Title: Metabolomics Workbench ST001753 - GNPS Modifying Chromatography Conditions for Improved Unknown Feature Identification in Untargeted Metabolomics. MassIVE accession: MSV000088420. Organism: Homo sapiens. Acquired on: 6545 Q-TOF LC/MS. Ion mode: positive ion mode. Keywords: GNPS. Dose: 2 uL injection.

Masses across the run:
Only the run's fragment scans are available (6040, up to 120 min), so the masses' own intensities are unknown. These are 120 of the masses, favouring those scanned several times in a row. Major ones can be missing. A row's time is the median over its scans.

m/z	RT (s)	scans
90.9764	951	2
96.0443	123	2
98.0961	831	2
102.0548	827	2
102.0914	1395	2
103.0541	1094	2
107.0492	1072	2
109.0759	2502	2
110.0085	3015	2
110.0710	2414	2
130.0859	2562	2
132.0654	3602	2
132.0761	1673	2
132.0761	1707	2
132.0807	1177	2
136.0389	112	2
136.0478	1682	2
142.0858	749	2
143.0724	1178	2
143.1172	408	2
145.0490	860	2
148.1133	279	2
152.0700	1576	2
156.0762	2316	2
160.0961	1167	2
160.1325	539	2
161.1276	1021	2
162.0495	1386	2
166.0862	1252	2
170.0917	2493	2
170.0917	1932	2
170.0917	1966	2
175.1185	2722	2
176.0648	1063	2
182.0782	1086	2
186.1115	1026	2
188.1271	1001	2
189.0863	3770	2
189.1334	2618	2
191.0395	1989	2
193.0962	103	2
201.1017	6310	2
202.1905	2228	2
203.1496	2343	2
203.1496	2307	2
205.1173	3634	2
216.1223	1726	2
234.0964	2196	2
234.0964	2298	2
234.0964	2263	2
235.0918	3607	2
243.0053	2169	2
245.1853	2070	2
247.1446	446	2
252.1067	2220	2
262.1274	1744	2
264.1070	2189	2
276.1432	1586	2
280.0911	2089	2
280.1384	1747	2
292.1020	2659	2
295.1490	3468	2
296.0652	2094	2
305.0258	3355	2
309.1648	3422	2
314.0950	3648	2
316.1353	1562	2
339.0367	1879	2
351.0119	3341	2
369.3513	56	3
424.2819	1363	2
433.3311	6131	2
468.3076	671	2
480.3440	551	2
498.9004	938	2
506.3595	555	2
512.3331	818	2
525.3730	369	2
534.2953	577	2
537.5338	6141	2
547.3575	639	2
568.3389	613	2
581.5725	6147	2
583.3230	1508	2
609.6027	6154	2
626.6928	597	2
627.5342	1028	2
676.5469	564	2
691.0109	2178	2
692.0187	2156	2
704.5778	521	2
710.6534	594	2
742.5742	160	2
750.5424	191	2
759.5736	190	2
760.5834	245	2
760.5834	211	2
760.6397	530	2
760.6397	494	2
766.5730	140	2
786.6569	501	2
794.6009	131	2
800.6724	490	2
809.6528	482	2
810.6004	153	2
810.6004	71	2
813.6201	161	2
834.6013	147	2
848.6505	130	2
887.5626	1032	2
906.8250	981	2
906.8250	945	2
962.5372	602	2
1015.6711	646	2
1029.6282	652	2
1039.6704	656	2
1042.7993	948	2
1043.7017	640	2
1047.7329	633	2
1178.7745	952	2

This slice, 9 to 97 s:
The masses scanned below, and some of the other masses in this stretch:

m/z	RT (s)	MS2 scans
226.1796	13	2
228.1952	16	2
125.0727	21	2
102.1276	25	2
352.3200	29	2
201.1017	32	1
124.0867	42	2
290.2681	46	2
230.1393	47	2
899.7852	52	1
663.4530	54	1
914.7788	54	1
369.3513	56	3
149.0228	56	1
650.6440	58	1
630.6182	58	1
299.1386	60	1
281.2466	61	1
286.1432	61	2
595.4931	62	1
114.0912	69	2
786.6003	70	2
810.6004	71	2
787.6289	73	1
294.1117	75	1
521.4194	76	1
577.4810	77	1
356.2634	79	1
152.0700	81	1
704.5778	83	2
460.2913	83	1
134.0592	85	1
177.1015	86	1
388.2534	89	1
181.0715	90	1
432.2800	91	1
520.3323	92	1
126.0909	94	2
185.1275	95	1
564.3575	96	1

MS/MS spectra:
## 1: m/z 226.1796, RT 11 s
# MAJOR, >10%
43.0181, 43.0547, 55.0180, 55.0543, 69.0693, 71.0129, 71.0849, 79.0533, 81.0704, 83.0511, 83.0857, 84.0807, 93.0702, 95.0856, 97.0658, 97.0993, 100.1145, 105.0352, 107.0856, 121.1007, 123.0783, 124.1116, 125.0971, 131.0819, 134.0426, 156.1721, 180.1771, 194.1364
The ion is C13H24NO2+. Estimated probability 1.00.
Fragment ions: 43.0181 C2H3O+; 43.0547 C3H7+; 55.0180 C3H3O+; 55.0543 C4H7+; 69.0693 C5H9+; 71.0129 C3H3O2+; 71.0849 C5H11+; 79.0533 C6H7+; 81.0704 C6H9+; 83.0857 C6H11+; 84.0807 C5H10N+; 93.0702 C7H9+; 95.0856 C7H11+; 107.0856 C8H11+; 121.1007 C9H13+; 124.1116 C8H14N+

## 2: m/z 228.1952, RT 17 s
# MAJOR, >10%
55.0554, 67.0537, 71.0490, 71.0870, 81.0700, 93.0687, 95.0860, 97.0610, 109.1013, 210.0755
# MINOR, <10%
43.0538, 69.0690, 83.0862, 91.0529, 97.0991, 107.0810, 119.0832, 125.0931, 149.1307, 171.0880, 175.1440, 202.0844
The ion is C13H26NO2+. Estimated probability 1.00.
Fragment ions: 43.0538 C3H7+; 67.0537 C5H7+; 69.0690 C5H9+; 71.0490 C4H7O+; 81.0700 C6H9+; 83.0862 C6H11+; 93.0687 C7H9+; 95.0860 C7H11+; 109.1013 C8H13+

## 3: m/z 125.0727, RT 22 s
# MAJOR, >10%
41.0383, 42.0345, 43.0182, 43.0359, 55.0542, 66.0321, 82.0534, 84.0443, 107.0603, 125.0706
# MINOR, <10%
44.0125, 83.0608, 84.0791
The ion is C6H9N2O+. Estimated probability 0.91.
Fragment ions: 41.0383 C3H5+ loss of C3H4N2O; 42.0345 C2H4N+ loss of C4H5NO; 43.0182 C2H3O+ loss of C4H6N2; 44.0125 CH2NO+ loss of C5H7N; 55.0542 C4H7+ loss of C2H2N2O; 84.0443 C4H6NO+ loss of C2H3N; 107.0603 C6H7N2+ loss of H2O; 125.0706 C6H9N2O+ (precursor)

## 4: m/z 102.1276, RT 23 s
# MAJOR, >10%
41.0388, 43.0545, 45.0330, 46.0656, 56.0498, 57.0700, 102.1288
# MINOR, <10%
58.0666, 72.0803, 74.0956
The ion is C6H16N+. Estimated probability 1.00. Likely class: Organonitrogen compounds.
Fragment ions: 41.0388 C3H5+; 43.0545 C3H7+ loss of C3H9N; 46.0656 C2H8N+ loss of C4H8; 57.0700 C4H9+ loss of C2H7N; 72.0803 C4H10N+ loss of C2H6

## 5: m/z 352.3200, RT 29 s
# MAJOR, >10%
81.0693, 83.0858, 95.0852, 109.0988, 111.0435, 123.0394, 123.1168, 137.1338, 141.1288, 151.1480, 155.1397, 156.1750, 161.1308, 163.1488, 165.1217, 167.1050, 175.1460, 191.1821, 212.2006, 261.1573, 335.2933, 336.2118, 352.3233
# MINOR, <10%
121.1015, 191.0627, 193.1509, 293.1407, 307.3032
The ion is C22H42NO2+. Estimated probability 1.00.
Fragment ions: 81.0693 C6H9+; 83.0858 C6H11+; 95.0852 C7H11+; 111.0435 C6H7O2+; 121.1015 C9H13+; 123.1168 C9H15+; 151.1480 C11H19+; 156.1750 C10H22N+; 163.1488 C12H19+; 212.2006 C13H26NO+; 335.2933 C22H39O2+ loss of NH3; 352.3233 C22H42NO2+ (precursor)

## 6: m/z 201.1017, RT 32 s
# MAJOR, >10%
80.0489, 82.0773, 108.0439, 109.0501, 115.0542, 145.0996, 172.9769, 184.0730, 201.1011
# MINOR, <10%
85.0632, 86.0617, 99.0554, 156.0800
Formula C12H12N2O, ion [M+H]+. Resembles 4,4`-Oxydianiline (Nc1ccc(Oc2ccc(N)cc2)cc1) but not peak for peak; possibly an isomer.
Fragment ions: 80.0489 C5H6N+; 108.0439 C6H6NO+ loss of C6H7N; 156.0800 C11H10N+ loss of CH3NO; 201.1011 C12H13N2O+ (precursor)

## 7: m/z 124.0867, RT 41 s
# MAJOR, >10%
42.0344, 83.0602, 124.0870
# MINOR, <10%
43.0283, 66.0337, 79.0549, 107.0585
The ion is C6H10N3+. Estimated probability 0.98.
Fragment ions: 42.0344 C2H4N+ loss of C4H6N2; 83.0602 C4H7N2+ loss of C2H3N; 124.0870 C6H10N3+ (precursor)

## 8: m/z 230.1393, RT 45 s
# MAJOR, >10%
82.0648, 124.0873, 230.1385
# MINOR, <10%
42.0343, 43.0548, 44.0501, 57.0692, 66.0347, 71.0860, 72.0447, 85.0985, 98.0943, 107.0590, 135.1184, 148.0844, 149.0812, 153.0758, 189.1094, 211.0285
The ion is C12H16N5+. Estimated probability 0.94. Likely class: Diazines.
Fragment ions: 42.0343 C2H4N+; 43.0548 C3H7+; 44.0501 C2H6N+; 57.0692 C4H9+; 66.0347 C4H4N+; 71.0860 C5H11+; 82.0648 C5H8N+; 124.0873 C6H10N3+; 149.0812 C7H9N4+ loss of C5H7N; 230.1385 C12H16N5+ (precursor)

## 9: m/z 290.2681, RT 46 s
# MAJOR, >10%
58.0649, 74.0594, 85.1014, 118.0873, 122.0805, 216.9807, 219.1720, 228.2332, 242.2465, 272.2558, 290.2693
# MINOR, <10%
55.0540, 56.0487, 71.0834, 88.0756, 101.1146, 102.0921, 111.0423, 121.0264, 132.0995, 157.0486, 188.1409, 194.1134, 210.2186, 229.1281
The ion is C16H36NO3+. Estimated probability 0.97.
Fragment ions: 55.0540 C4H7+; 56.0487 C3H6N+; 58.0649 C3H8N+; 74.0594 C3H8NO+; 85.1014 C6H13+; 88.0756 C4H10NO+; 102.0921 C5H12NO+; 122.0805 C4H12NO3+; 228.2332 C14H30NO+ loss of C2H6O2; 242.2465 C15H32NO+ loss of CH4O2; 290.2693 C16H36NO3+ (precursor)

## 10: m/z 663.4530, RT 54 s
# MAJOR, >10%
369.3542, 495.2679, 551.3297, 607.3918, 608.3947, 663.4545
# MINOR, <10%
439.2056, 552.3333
Level 3: C42H63O4P | [M+H]+ | Tris(2,4-di-tert-butylphenyl)phosphate or isomer | CC(C)(C)c1ccc(OP(=O)(Oc2ccc(C(C)(C)C)cc2C(C)(C)C)Oc2ccc(C(C)(C)C)cc2C(C)(C)C)c(C(C)(C)C)c1. Class: Organic acids and derivatives > Organic phosphoric acids and derivatives.
Fragment ions: 495.2679 C30H40O4P+; 551.3297 C34H48O4P+; 607.3918 C38H56O4P+ loss of C4H8; 663.4545 C42H64O4P+ (precursor)

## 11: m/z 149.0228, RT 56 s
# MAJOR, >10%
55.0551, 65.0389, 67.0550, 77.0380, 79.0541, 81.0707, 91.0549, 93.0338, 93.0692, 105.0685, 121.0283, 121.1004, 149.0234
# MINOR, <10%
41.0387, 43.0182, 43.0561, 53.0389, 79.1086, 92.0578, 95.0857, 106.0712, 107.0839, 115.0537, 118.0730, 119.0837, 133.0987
The ion is C8H5O3+. Estimated probability 1.00.
Fragment ions: 65.0389 C5H5+ loss of C3O3; 77.0380 C6H5+ loss of C2O3; 93.0338 C6H5O+ loss of C2O2; 121.0283 C7H5O2+ loss of CO; 149.0234 C8H5O3+ (precursor)

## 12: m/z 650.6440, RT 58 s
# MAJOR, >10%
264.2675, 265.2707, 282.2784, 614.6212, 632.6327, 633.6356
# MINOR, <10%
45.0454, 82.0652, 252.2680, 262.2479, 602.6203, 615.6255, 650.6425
Cer 18:1;O2/24:0, C42H83NO3, [M+H]+; ceramide by its class-specific fragments. Double-bond positions are not determined.
Fragment ions: 252.2680 C17H34N+; 264.2675 C18H34N+; 282.2784 C18H36NO+; 602.6203 C41H80NO+ loss of CH4O2; 614.6212 C42H80NO+ loss of 2 H2O; 632.6327 C42H82NO2+ loss of H2O; 650.6425 C42H84NO3+ (precursor)

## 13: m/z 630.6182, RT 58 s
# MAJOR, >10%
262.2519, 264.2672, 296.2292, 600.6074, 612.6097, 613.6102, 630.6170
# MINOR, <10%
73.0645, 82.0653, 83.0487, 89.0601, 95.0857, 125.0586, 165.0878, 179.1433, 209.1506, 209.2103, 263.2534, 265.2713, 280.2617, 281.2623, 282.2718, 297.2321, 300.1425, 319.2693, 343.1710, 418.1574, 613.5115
Lipid: Cer 42:2;O2 (C42H81NO3, [M+H-H2O]+).
Fragment ions: 73.0645 C4H9O+; 82.0653 C5H8N+; 83.0487 C5H7O+; 95.0857 C7H11+; 125.0586 C7H9O2+; 179.1433 C12H19O+; 262.2519 C18H32N+; 264.2672 C18H34N+; 280.2617 C18H34NO+; 600.6074 C41H78NO+ loss of CH2O; 612.6097 C42H78NO+ loss of H2O; 630.6170 C42H80NO2+ (precursor)

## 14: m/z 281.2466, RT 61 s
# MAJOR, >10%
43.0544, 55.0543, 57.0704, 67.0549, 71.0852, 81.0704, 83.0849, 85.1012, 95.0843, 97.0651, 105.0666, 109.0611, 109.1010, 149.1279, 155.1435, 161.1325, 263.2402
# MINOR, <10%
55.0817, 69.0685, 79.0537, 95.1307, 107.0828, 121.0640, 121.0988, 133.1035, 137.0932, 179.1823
The ion is C18H33O2+. Estimated probability 1.00. Likely class: Fatty Acyls.
Fragment ions: 43.0544 C3H7+; 55.0543 C4H7+; 57.0704 C4H9+; 67.0549 C5H7+; 71.0852 C5H11+; 79.0537 C6H7+; 81.0704 C6H9+; 83.0849 C6H11+; 85.1012 C6H13+; 95.0843 C7H11+; 97.0651 C6H9O+; 109.1010 C8H13+; 121.0640 C8H9O+; 155.1435 C10H19O+

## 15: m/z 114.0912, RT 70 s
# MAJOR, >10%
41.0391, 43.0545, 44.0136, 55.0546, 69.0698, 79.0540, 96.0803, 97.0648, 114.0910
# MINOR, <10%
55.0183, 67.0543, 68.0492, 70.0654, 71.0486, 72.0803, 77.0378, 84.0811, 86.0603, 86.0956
Caprolactam, OC1=NCCCCC1; C6H11NO, [M+H]+. No standard was run. Estimated probability 0.94. Likely class: Lactams.
Chance of each structure for C6H11NO [M+H]+: Caprolactam, OC1=NCCCCC1: 94%; Cyclohexanone oxime, ON=C1CCCCC1: 3%; not listed: 3%
Fragment ions: 41.0391 C3H5+ loss of C3H7NO; 43.0545 C3H7+ loss of C3H5NO; 44.0136 CH2NO+ loss of C5H10; 55.0183 C3H3O+ loss of C3H9N; 55.0546 C4H7+ loss of C2H5NO; 67.0543 C5H7+ loss of CH5NO; 69.0698 C5H9+ loss of CH3NO; 70.0654 C4H8N+ loss of C2H4O; 71.0486 C4H7O+ loss of C2H5N; 72.0803 C4H10N+ loss of C2H2O; 79.0540 C6H7+ loss of H2O + NH3; 86.0603 C4H8NO+ loss of C2H4; 86.0956 C5H12N+ loss of CO; 96.0803 C6H10N+ loss of H2O; 97.0648 C6H9O+ loss of NH3; 114.0910 C6H12NO+ (precursor)

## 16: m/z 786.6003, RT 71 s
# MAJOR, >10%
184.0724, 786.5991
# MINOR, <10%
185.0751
The ion is C44H85NO8P+. Estimated probability 1.00. Likely class: Glycerophospholipids.
Fragment ions: 184.0724 C5H15NO4P+; 786.5991 C44H85NO8P+ (precursor)

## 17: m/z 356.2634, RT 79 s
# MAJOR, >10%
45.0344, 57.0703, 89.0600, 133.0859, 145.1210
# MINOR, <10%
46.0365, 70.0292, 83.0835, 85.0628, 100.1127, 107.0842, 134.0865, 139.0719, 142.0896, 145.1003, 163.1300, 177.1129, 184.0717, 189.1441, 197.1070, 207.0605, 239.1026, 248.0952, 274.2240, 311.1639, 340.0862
Tentatively CCCCOCCOCCOCCOCCOCCOCCO (C16H34O7, [M+NH4]+). Estimated probability 0.68.
Chance of each structure for C16H34O7 [M+NH4]+: CCCCOCCOCCOCCOCCOCCOCCO: 68%; not listed: 32%
Fragment ions: 45.0344 C2H5O+; 57.0703 C4H9+; 89.0600 C4H9O2+; 133.0859 C6H13O3+; 145.1003 C11H13+; 145.1210 C8H17O2+; 177.1129 C8H17O4+

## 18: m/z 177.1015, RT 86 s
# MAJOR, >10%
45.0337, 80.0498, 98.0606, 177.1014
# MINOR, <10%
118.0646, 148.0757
Level 3: C10H12N2O | [M+H]+ | cotinine or isomer | CN1C(=O)CCC1c1cccnc1. Class: Pyridines and derivatives.
Fragment ions: 80.0498 C5H6N+ loss of C5H7NO; 98.0606 C5H8NO+ loss of C5H5N; 118.0646 C8H8N+ loss of C2H5NO; 177.1014 C10H13N2O+ (precursor)

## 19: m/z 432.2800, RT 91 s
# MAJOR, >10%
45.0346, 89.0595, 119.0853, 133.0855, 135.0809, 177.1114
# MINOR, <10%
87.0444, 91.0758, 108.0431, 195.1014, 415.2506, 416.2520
Likely Nonaethylene glycol, OCCOCCOCCOCCOCCOCCOCCOCCOCCO (C18H38O10, [M+NH4]+). Estimated probability 0.84.
Chance of each structure for C18H38O10 [M+NH4]+: Nonaethylene glycol, OCCOCCOCCOCCOCCOCCOCCOCCOCCO: 84%; not listed: 16%
Fragment ions: 87.0444 C4H7O2+; 89.0595 C4H9O2+ (*CCOCCO); 91.0758 C4H11O2+ (*CCOCCO); 119.0853 C9H11+; 133.0855 C6H13O3+ (*CCOCCOCCO); 135.0809 C9H11O+; 177.1114 C8H17O4+ (*CCOCCOCCOCCO); 415.2506 C18H39O10+ loss of NH3

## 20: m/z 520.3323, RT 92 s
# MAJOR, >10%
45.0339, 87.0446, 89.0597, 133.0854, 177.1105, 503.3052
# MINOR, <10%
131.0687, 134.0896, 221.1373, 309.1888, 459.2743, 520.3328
Level 3: C22H46O12 | [M+NH4]+ | undecaethylene glycol or isomer | OCCOCCOCCOCCOCCOCCOCCOCCOCCOCCOCCO. (Organic oxygen compounds > Organooxygen compounds).
Fragment ions: 87.0446 C4H7O2+; 89.0597 C4H9O2+; 133.0854 C6H13O3+; 221.1373 C10H21O5+; 503.3052 C22H47O12+ loss of NH3; 520.3328 C22H50NO12+ (precursor)

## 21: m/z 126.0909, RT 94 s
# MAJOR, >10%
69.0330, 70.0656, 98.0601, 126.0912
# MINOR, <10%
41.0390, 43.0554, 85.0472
The ion is C7H12NO+. Estimated probability 1.00.
Chance of each structure: 1-(3-hydroxypropyl)pyrrolidin-2-one, O=C1CCCN1CCCO as [M+H-H2O]+: 28%; 1-prop-2-enylpyrrolidin-2-one, C=CCN1CCCC1=O as [M+H]+: 3%; not listed: 69%
Fragment ions: 69.0330 C4H5O+ loss of C3H7N; 70.0656 C4H8N+ loss of C3H4O; 98.0601 C5H8NO+ loss of C2H4; 126.0912 C7H12NO+ (precursor)

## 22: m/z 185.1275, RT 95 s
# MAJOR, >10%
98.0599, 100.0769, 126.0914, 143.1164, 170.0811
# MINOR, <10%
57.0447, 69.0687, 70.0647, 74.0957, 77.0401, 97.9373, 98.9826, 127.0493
Ion formula probably C9H17N2O2+. Estimated probability 0.74.
Chance of each structure for C9H16N2O2 [M+H]+: N-[3-(2-oxopyrrolidin-1-yl)propyl]acetamide, CC(=O)NCCCN1CCCC1=O: 49%; not listed: 51%
Fragment ions: 57.0447 C2H5N2+; 70.0647 C4H8N+; 74.0957 C4H12N+; 98.0599 C5H8NO+ loss of C4H9NO; 126.0914 C7H12NO+ loss of C2H5NO; 127.0493 C5H7N2O2+ loss of C4H10

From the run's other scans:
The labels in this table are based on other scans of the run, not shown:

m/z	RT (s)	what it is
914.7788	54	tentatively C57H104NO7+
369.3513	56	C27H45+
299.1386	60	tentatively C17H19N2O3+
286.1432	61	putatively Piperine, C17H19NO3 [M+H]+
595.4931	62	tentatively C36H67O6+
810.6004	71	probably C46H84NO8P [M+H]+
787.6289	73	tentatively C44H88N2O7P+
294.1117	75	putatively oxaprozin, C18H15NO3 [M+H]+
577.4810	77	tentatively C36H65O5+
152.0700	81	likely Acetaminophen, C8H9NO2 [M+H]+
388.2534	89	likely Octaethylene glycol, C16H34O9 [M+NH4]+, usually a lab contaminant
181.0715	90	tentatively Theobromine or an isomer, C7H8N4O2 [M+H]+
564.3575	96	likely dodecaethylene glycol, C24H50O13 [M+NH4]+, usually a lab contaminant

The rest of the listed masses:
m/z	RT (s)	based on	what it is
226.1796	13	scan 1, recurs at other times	C13H24NO2+ (perhaps background, or a peak's tail)
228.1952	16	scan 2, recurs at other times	C13H26NO2+ (perhaps background, or a peak's tail)
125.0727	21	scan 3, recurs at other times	C6H9N2O+ (perhaps background, or a peak's tail)
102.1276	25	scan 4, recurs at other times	C6H16N+ (perhaps background, or a peak's tail)
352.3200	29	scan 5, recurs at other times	C22H42NO2+ (perhaps background, or a peak's tail)
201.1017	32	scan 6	tentatively 4,4`-Oxydianiline or an isomer, C12H12N2O [M+H]+, usually a lab contaminant
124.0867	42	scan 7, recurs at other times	C6H10N3+ (perhaps background, or a peak's tail)
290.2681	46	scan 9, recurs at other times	C16H36NO3+ (perhaps background, or a peak's tail)
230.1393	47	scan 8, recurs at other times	C12H16N5+ (perhaps background, or a peak's tail)
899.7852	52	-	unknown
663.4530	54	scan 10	tentatively Tris(2,4-di-tert-butylphenyl)phosphate or an isomer, C42H63O4P [M+H]+, usually a lab contaminant
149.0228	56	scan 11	C8H5O3+
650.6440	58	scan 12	Cer 18:1;O2/24:0, C42H83NO3 [M+H]+
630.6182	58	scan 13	Cer 42:2;O2, C42H81NO3 [M+H-H2O]+
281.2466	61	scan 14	C18H33O2+
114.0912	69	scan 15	Caprolactam, C6H11NO [M+H]+, usually a lab contaminant
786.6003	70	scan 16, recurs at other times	C44H85NO8P+ (perhaps background, or a peak's tail)
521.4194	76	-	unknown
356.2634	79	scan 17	tentatively CCCCOCCOCCOCCOCCOCCOCCO, C16H34O7 [M+NH4]+, usually a lab contaminant
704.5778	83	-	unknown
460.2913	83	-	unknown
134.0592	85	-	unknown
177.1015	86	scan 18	tentatively cotinine or an isomer, C10H12N2O [M+H]+
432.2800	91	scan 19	likely Nonaethylene glycol, C18H38O10 [M+NH4]+, usually a lab contaminant
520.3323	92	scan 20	tentatively undecaethylene glycol or an isomer, C22H46O12 [M+NH4]+, usually a lab contaminant
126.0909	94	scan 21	C7H12NO+
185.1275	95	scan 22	tentatively C9H17N2O2+